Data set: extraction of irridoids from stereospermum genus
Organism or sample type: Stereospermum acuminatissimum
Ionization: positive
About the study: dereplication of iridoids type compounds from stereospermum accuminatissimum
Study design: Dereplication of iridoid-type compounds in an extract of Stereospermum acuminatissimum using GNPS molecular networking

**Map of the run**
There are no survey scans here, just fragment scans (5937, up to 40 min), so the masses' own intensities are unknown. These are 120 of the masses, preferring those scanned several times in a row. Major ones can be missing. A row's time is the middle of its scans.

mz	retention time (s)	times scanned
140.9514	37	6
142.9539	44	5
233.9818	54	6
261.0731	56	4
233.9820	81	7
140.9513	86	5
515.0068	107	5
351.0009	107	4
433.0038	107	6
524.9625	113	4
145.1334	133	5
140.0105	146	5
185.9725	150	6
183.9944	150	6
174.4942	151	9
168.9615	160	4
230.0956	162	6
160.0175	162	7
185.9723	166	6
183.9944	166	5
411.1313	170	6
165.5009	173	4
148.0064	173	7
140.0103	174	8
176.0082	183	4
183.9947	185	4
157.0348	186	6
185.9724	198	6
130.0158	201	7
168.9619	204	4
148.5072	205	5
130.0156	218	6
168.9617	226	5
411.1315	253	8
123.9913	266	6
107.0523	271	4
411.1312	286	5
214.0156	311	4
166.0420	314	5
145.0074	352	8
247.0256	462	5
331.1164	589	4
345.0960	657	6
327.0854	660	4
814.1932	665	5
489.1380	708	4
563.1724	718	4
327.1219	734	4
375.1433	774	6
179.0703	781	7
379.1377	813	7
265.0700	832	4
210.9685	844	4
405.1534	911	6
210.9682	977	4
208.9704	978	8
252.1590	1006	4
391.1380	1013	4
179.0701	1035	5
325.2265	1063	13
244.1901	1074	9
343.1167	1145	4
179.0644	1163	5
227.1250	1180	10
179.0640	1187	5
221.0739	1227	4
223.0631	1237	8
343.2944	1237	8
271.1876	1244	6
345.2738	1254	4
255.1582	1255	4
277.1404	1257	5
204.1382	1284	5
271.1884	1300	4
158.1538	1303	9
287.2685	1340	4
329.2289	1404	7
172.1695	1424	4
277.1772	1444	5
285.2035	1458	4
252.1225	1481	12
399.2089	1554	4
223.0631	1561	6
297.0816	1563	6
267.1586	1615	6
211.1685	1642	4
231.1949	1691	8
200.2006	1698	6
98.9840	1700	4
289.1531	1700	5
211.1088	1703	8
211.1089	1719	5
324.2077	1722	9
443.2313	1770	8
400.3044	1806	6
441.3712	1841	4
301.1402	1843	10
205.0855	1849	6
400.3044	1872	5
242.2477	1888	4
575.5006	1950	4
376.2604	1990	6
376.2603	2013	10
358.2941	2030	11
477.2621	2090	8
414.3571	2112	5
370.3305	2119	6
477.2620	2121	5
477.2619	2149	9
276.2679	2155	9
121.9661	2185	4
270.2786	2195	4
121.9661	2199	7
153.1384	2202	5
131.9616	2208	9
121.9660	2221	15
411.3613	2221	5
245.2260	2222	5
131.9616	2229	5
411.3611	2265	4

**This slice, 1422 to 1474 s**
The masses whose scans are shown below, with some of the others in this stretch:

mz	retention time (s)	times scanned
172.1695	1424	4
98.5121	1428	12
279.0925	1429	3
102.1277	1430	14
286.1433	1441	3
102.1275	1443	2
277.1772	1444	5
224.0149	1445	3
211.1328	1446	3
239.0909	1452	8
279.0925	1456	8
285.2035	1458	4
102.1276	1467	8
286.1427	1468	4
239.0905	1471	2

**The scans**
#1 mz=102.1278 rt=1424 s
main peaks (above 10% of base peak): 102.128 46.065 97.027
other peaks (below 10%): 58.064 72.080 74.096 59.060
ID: C6H16N+; most likely C6H15N as [M+H]+. No structure assigned.
Annotated peaks:
46.065: C2H8N+ loss of C4H8
58.064: C3H8N+ loss of C3H8
72.080: C4H10N+ loss of C2H6
74.096: C4H12N+ loss of C2H4
102.128: C6H16N+ (precursor)
Ranked candidates for C6H15N [M+H]+:
0.47 Triethylamine, CCN(CC)CC
0.53 other

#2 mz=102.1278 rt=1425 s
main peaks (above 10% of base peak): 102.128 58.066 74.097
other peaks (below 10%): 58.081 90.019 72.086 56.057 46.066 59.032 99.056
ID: C6H16N+; most likely C6H15N as [M+H]+. No structure assigned.
Annotated peaks:
46.066: C2H8N+ loss of C4H8
58.066: C3H8N+ loss of C3H8
74.097: C4H12N+ loss of C2H4
102.128: C6H16N+ (precursor)
Ranked candidates for C6H15N [M+H]+:
0.39 Triethylamine, CCN(CC)CC
0.24 hexylamine, CCCCCCN
0.04 methanidyl(pentan-2-yl)azanium, [CH2-][NH2+]C(C)CCC
0.33 other

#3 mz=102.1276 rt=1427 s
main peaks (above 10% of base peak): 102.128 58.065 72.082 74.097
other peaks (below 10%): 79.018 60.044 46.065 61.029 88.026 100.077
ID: [M+H]+ of C6H15N; best candidate, uncertain: Triethylamine, CCN(CC)CC. A better scan would help confirm this.
Annotated peaks:
46.065: C2H8N+ loss of C4H8
58.065: C3H8N+ loss of C3H8
72.082: C4H10N+ loss of C2H6
74.097: C4H12N+ loss of C2H4
102.128: C6H16N+ (precursor)
Ranked candidates for C6H15N [M+H]+:
0.61 Triethylamine, CCN(CC)CC
0.39 other

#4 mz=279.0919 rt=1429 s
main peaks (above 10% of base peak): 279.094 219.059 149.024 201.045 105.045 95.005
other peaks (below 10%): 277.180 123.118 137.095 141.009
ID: Ion formula probably C18H16OP+.

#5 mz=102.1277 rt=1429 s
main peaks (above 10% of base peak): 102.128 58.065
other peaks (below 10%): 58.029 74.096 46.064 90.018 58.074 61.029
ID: [M+H]+ of C6H15N; best candidate, uncertain: Triethylamine, CCN(CC)CC. A better scan would help confirm this.
Annotated peaks:
46.064: C2H8N+ loss of C4H8
58.065: C3H8N+ loss of C3H8
74.096: C4H12N+ loss of C2H4
102.128: C6H16N+ (precursor)
Ranked candidates for C6H15N [M+H]+:
0.63 Triethylamine, CCN(CC)CC
0.37 other

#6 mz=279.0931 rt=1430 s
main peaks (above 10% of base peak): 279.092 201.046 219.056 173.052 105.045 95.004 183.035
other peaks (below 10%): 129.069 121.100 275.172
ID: [M+H]+ of C18H15OP; best candidate, uncertain: Triphenylphosphine oxide, O=P(c1ccccc1)(c1ccccc1)c1ccccc1.

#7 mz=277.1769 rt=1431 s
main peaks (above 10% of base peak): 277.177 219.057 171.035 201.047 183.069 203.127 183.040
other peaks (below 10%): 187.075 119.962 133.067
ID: No confident formula. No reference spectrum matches.

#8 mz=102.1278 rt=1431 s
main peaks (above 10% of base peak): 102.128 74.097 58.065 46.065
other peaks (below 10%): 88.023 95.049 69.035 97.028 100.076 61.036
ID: [M+H]+ of C6H15N; a weak lead is Triethylamine, CCN(CC)CC or something close to it.
Annotated peaks:
46.065: C2H8N+ loss of C4H8
58.065: C3H8N+ loss of C3H8
74.097: C4H12N+ loss of C2H4
102.128: C6H16N+ (precursor)
Ranked candidates for C6H15N [M+H]+:
0.46 Triethylamine, CCN(CC)CC
0.54 other

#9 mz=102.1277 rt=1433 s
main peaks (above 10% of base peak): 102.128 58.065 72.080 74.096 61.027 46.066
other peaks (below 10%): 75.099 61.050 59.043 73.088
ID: C6H16N+; most likely C6H15N as [M+H]+. No structure assigned.
Annotated peaks:
58.065: C3H8N+ loss of C3H8
72.080: C4H10N+ loss of C2H6
74.096: C4H12N+ loss of C2H4
102.128: C6H16N+ (precursor)
Ranked candidates for C6H15N [M+H]+:
0.47 Triethylamine, CCN(CC)CC
0.53 other

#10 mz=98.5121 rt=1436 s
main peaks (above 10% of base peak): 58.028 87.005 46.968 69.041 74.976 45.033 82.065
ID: No confident formula. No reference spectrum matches.

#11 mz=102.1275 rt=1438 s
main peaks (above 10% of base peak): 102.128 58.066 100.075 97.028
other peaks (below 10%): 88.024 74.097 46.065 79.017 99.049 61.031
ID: Composition C6H16N+; not identified further. A better scan would help confirm this.

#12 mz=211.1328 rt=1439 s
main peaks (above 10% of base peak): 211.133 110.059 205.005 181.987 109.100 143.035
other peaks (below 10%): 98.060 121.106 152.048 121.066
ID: Ion formula probably C12H19O3+. A better scan would help confirm this.

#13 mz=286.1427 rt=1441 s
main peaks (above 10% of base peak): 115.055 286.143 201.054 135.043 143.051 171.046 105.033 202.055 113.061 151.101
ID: [M+H]+ of C17H19NO3; a weak lead is Piperine, O=C(C=CC=Cc1ccc2c(c1)OCO2)N1CCCCC1 or something close to it.
Annotated peaks:
105.033: C7H5O+
113.061: C6H9O2+
115.055: C9H7+
135.043: C8H7O2+
201.054: C12H9O3+ loss of C5H11N
286.143: C17H20NO3+ (precursor)
Ranked candidates for C17H19NO3 [M+H]+:
0.32 Piperine, O=C(C=CC=Cc1ccc2c(c1)OCO2)N1CCCCC1
0.68 other

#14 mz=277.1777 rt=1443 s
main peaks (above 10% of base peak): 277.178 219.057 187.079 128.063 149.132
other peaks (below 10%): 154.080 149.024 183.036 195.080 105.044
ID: Fragments with one fitting formula: 149.132 C11H17+. No confident formula. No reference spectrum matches.

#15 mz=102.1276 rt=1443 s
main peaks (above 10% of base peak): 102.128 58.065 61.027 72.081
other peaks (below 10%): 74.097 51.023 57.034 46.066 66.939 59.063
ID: C6H16N+; most likely C6H15N as [M+H]+. No structure assigned. Class: Organonitrogen compounds.
Annotated peaks:
46.066: C2H8N+ loss of C4H8
58.065: C3H8N+ loss of C3H8
72.081: C4H10N+ loss of C2H6
74.097: C4H12N+ loss of C2H4
102.128: C6H16N+ (precursor)
Ranked candidates for C6H15N [M+H]+:
0.46 Triethylamine, CCN(CC)CC
0.54 other

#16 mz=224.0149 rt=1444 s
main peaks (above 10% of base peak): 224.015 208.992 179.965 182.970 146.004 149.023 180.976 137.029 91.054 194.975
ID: No confident formula. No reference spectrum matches.

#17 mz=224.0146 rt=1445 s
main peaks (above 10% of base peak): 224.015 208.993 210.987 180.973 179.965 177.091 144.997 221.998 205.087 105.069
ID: No confident formula. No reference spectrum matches.

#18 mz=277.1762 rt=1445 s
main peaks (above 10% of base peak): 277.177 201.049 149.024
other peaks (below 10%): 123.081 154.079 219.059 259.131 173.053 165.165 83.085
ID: Fragments with one fitting formula: 83.085 C6H11+. No confident formula. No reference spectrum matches.

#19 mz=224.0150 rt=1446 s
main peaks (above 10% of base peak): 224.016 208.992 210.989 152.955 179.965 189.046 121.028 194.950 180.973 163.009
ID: No confident formula. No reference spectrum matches.

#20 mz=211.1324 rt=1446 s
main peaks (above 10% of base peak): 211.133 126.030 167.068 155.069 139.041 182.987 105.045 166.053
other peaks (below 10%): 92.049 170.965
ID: Ion formula probably C12H19O3+.

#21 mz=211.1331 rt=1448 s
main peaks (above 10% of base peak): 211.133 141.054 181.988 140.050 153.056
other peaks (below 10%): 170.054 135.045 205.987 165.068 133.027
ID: Ion formula probably C12H19O3+. A better scan would help confirm this.

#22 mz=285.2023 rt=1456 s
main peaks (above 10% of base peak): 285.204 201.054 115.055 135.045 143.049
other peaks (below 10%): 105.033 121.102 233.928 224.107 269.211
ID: No confident formula. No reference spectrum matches.

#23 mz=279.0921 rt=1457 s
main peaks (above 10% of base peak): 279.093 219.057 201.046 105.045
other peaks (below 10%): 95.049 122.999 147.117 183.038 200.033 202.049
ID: Composition C18H16OP+; not identified further.

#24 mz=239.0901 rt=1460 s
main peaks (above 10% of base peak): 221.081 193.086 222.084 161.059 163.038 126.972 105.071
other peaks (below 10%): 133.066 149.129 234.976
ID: Composition C12H15O5+; not identified further.
Annotated peaks:
133.066: C9H9O+
161.059: C10H9O2+ loss of C2H6O3
163.038: C9H7O3+ loss of C3H8O2
193.086: C11H13O3+ loss of CH2O2
221.081: C12H13O4+ loss of H2O

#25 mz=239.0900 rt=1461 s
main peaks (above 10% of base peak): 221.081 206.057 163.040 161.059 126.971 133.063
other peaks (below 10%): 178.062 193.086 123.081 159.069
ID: Composition C12H15O5+; not identified further.
Annotated peaks:
123.081: C8H11O+
161.059: C10H9O2+ loss of C2H6O3
178.062: C10H10O3+•
193.086: C11H13O3+ loss of CH2O2
206.057: C11H10O4+•
221.081: C12H13O4+ loss of H2O

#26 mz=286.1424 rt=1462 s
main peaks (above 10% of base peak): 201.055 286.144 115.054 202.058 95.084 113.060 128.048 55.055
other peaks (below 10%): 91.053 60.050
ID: Composition C17H20NO3+; not identified further.
Annotated peaks:
55.055: C4H7+
113.060: C6H9O2+
115.054: C9H7+
201.055: C12H9O3+ loss of C5H11N
286.144: C17H20NO3+ (precursor)

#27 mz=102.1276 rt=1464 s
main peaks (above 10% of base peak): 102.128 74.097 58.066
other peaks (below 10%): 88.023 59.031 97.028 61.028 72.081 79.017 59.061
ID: Composition C6H16N+; not identified further. A better scan would help confirm this.

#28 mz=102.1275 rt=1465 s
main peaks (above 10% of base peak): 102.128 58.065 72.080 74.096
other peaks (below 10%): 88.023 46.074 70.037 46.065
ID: C6H16N+; most likely C6H15N as [M+H]+. No structure assigned.
Annotated peaks:
46.065: C2H8N+ loss of C4H8
58.065: C3H8N+ loss of C3H8
72.080: C4H10N+ loss of C2H6
74.096: C4H12N+ loss of C2H4
102.128: C6H16N+ (precursor)
Ranked candidates for C6H15N [M+H]+:
0.39 Triethylamine, CCN(CC)CC
0.61 other

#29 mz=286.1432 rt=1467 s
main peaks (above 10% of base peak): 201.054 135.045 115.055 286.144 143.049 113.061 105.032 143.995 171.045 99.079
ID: Composition C17H20NO3+; not identified further.
Annotated peaks:
113.061: C6H9O2+
115.055: C9H7+
135.045: C8H7O2+
143.049: C10H7O+
171.045: C11H7O2+
201.054: C12H9O3+ loss of C5H11N
286.144: C17H20NO3+ (precursor)

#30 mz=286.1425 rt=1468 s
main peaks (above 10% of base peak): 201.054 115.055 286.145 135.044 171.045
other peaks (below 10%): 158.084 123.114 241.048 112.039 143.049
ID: Composition C17H20NO3+; not identified further.
Annotated peaks:
112.039: C5H6NO2+
115.055: C9H7+
135.044: C8H7O2+
143.049: C10H7O+
171.045: C11H7O2+
201.054: C12H9O3+ loss of C5H11N
286.145: C17H20NO3+ (precursor)

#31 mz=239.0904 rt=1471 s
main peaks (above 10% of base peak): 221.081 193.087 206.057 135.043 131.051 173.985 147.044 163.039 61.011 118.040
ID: Composition C12H15O5+; not identified further.
Annotated peaks:
135.043: C8H7O2+
147.044: C9H7O2+ loss of C3H8O3
163.039: C9H7O3+ loss of C3H8O2
206.057: C11H10O4+•
221.081: C12H13O4+ loss of H2O
Ranked candidates for C12H14O5 [M+H]+:
0.24 3,4,5-Trimethoxycinnamic acid, COc1cc(C=CC(=O)O)cc(OC)c1OC
0.76 other

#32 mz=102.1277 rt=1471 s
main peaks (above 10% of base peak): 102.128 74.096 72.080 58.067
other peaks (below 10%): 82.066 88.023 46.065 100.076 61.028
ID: C6H16N+; most likely C6H15N as [M+H]+. No structure assigned.
Annotated peaks:
46.065: C2H8N+ loss of C4H8
72.080: C4H10N+ loss of C2H6
74.096: C4H12N+ loss of C2H4
102.128: C6H16N+ (precursor)
Ranked candidates for C6H15N [M+H]+:
0.39 Triethylamine, CCN(CC)CC
0.61 other

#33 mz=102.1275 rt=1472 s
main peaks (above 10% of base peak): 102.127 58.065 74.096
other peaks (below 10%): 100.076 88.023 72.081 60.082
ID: C6H16N+; most likely C6H15N as [M+H]+. No structure assigned.
Annotated peaks:
58.065: C3H8N+ loss of C3H8
72.081: C4H10N+ loss of C2H6
74.096: C4H12N+ loss of C2H4
102.127: C6H16N+ (precursor)
Ranked candidates for C6H15N [M+H]+:
0.36 Triethylamine, CCN(CC)CC
0.64 other

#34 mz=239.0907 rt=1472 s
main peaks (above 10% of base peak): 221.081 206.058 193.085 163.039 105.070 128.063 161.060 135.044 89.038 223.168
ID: Composition C12H15O5+; not identified further.
Annotated peaks:
89.038: C7H5+
105.070: C8H9+
135.044: C8H7O2+
161.060: C10H9O2+ loss of C2H6O3
163.039: C9H7O3+ loss of C3H8O2
206.058: C11H10O4+•
221.081: C12H13O4+ loss of H2O
Ranked candidates for C12H14O5 [M+H]+:
0.04 5,6-dimethoxymellein, COc1cc(O)c2c(c1OC)CC(C)OC2=O
0.03 COc1cc2c(c(O)c1OC)C(=O)OC(C)C2
0.03 COc1cc2c(c(OC)c1C(=O)O)OC(C)C2
0.90 other

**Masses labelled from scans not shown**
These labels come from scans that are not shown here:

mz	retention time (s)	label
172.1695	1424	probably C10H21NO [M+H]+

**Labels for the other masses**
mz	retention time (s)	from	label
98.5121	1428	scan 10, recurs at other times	no label (perhaps background, or a peak's tail)
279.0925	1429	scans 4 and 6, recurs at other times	tentatively Triphenylphosphine oxide, C18H15OP [M+H]+, usually a lab contaminant (perhaps background, or a peak's tail)
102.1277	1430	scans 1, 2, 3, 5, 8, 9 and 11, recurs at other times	tentatively Triethylamine, C6H15N [M+H]+, usually a lab contaminant (perhaps background, or a peak's tail)
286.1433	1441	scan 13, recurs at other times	tentatively Piperine or an isomer, C17H19NO3 [M+H]+ (perhaps background, or a peak's tail)
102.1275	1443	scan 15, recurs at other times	probably C6H15N [M+H]+ (perhaps background, or a peak's tail)
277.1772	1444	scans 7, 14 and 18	no label
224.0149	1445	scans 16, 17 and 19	no label
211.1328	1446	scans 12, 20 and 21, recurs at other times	tentatively C12H19O3+ (perhaps background, or a peak's tail)
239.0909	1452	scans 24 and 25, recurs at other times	C12H15O5+ (perhaps background, or a peak's tail)
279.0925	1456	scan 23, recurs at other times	probably C18H16OP+ (perhaps background, or a peak's tail)
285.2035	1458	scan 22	no label
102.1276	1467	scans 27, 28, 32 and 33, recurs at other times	probably C6H15N [M+H]+ (perhaps background, or a peak's tail)
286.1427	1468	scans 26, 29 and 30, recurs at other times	C17H20NO3+ (perhaps background, or a peak's tail)
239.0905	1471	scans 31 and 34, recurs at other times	C12H15O5+ (perhaps background, or a peak's tail)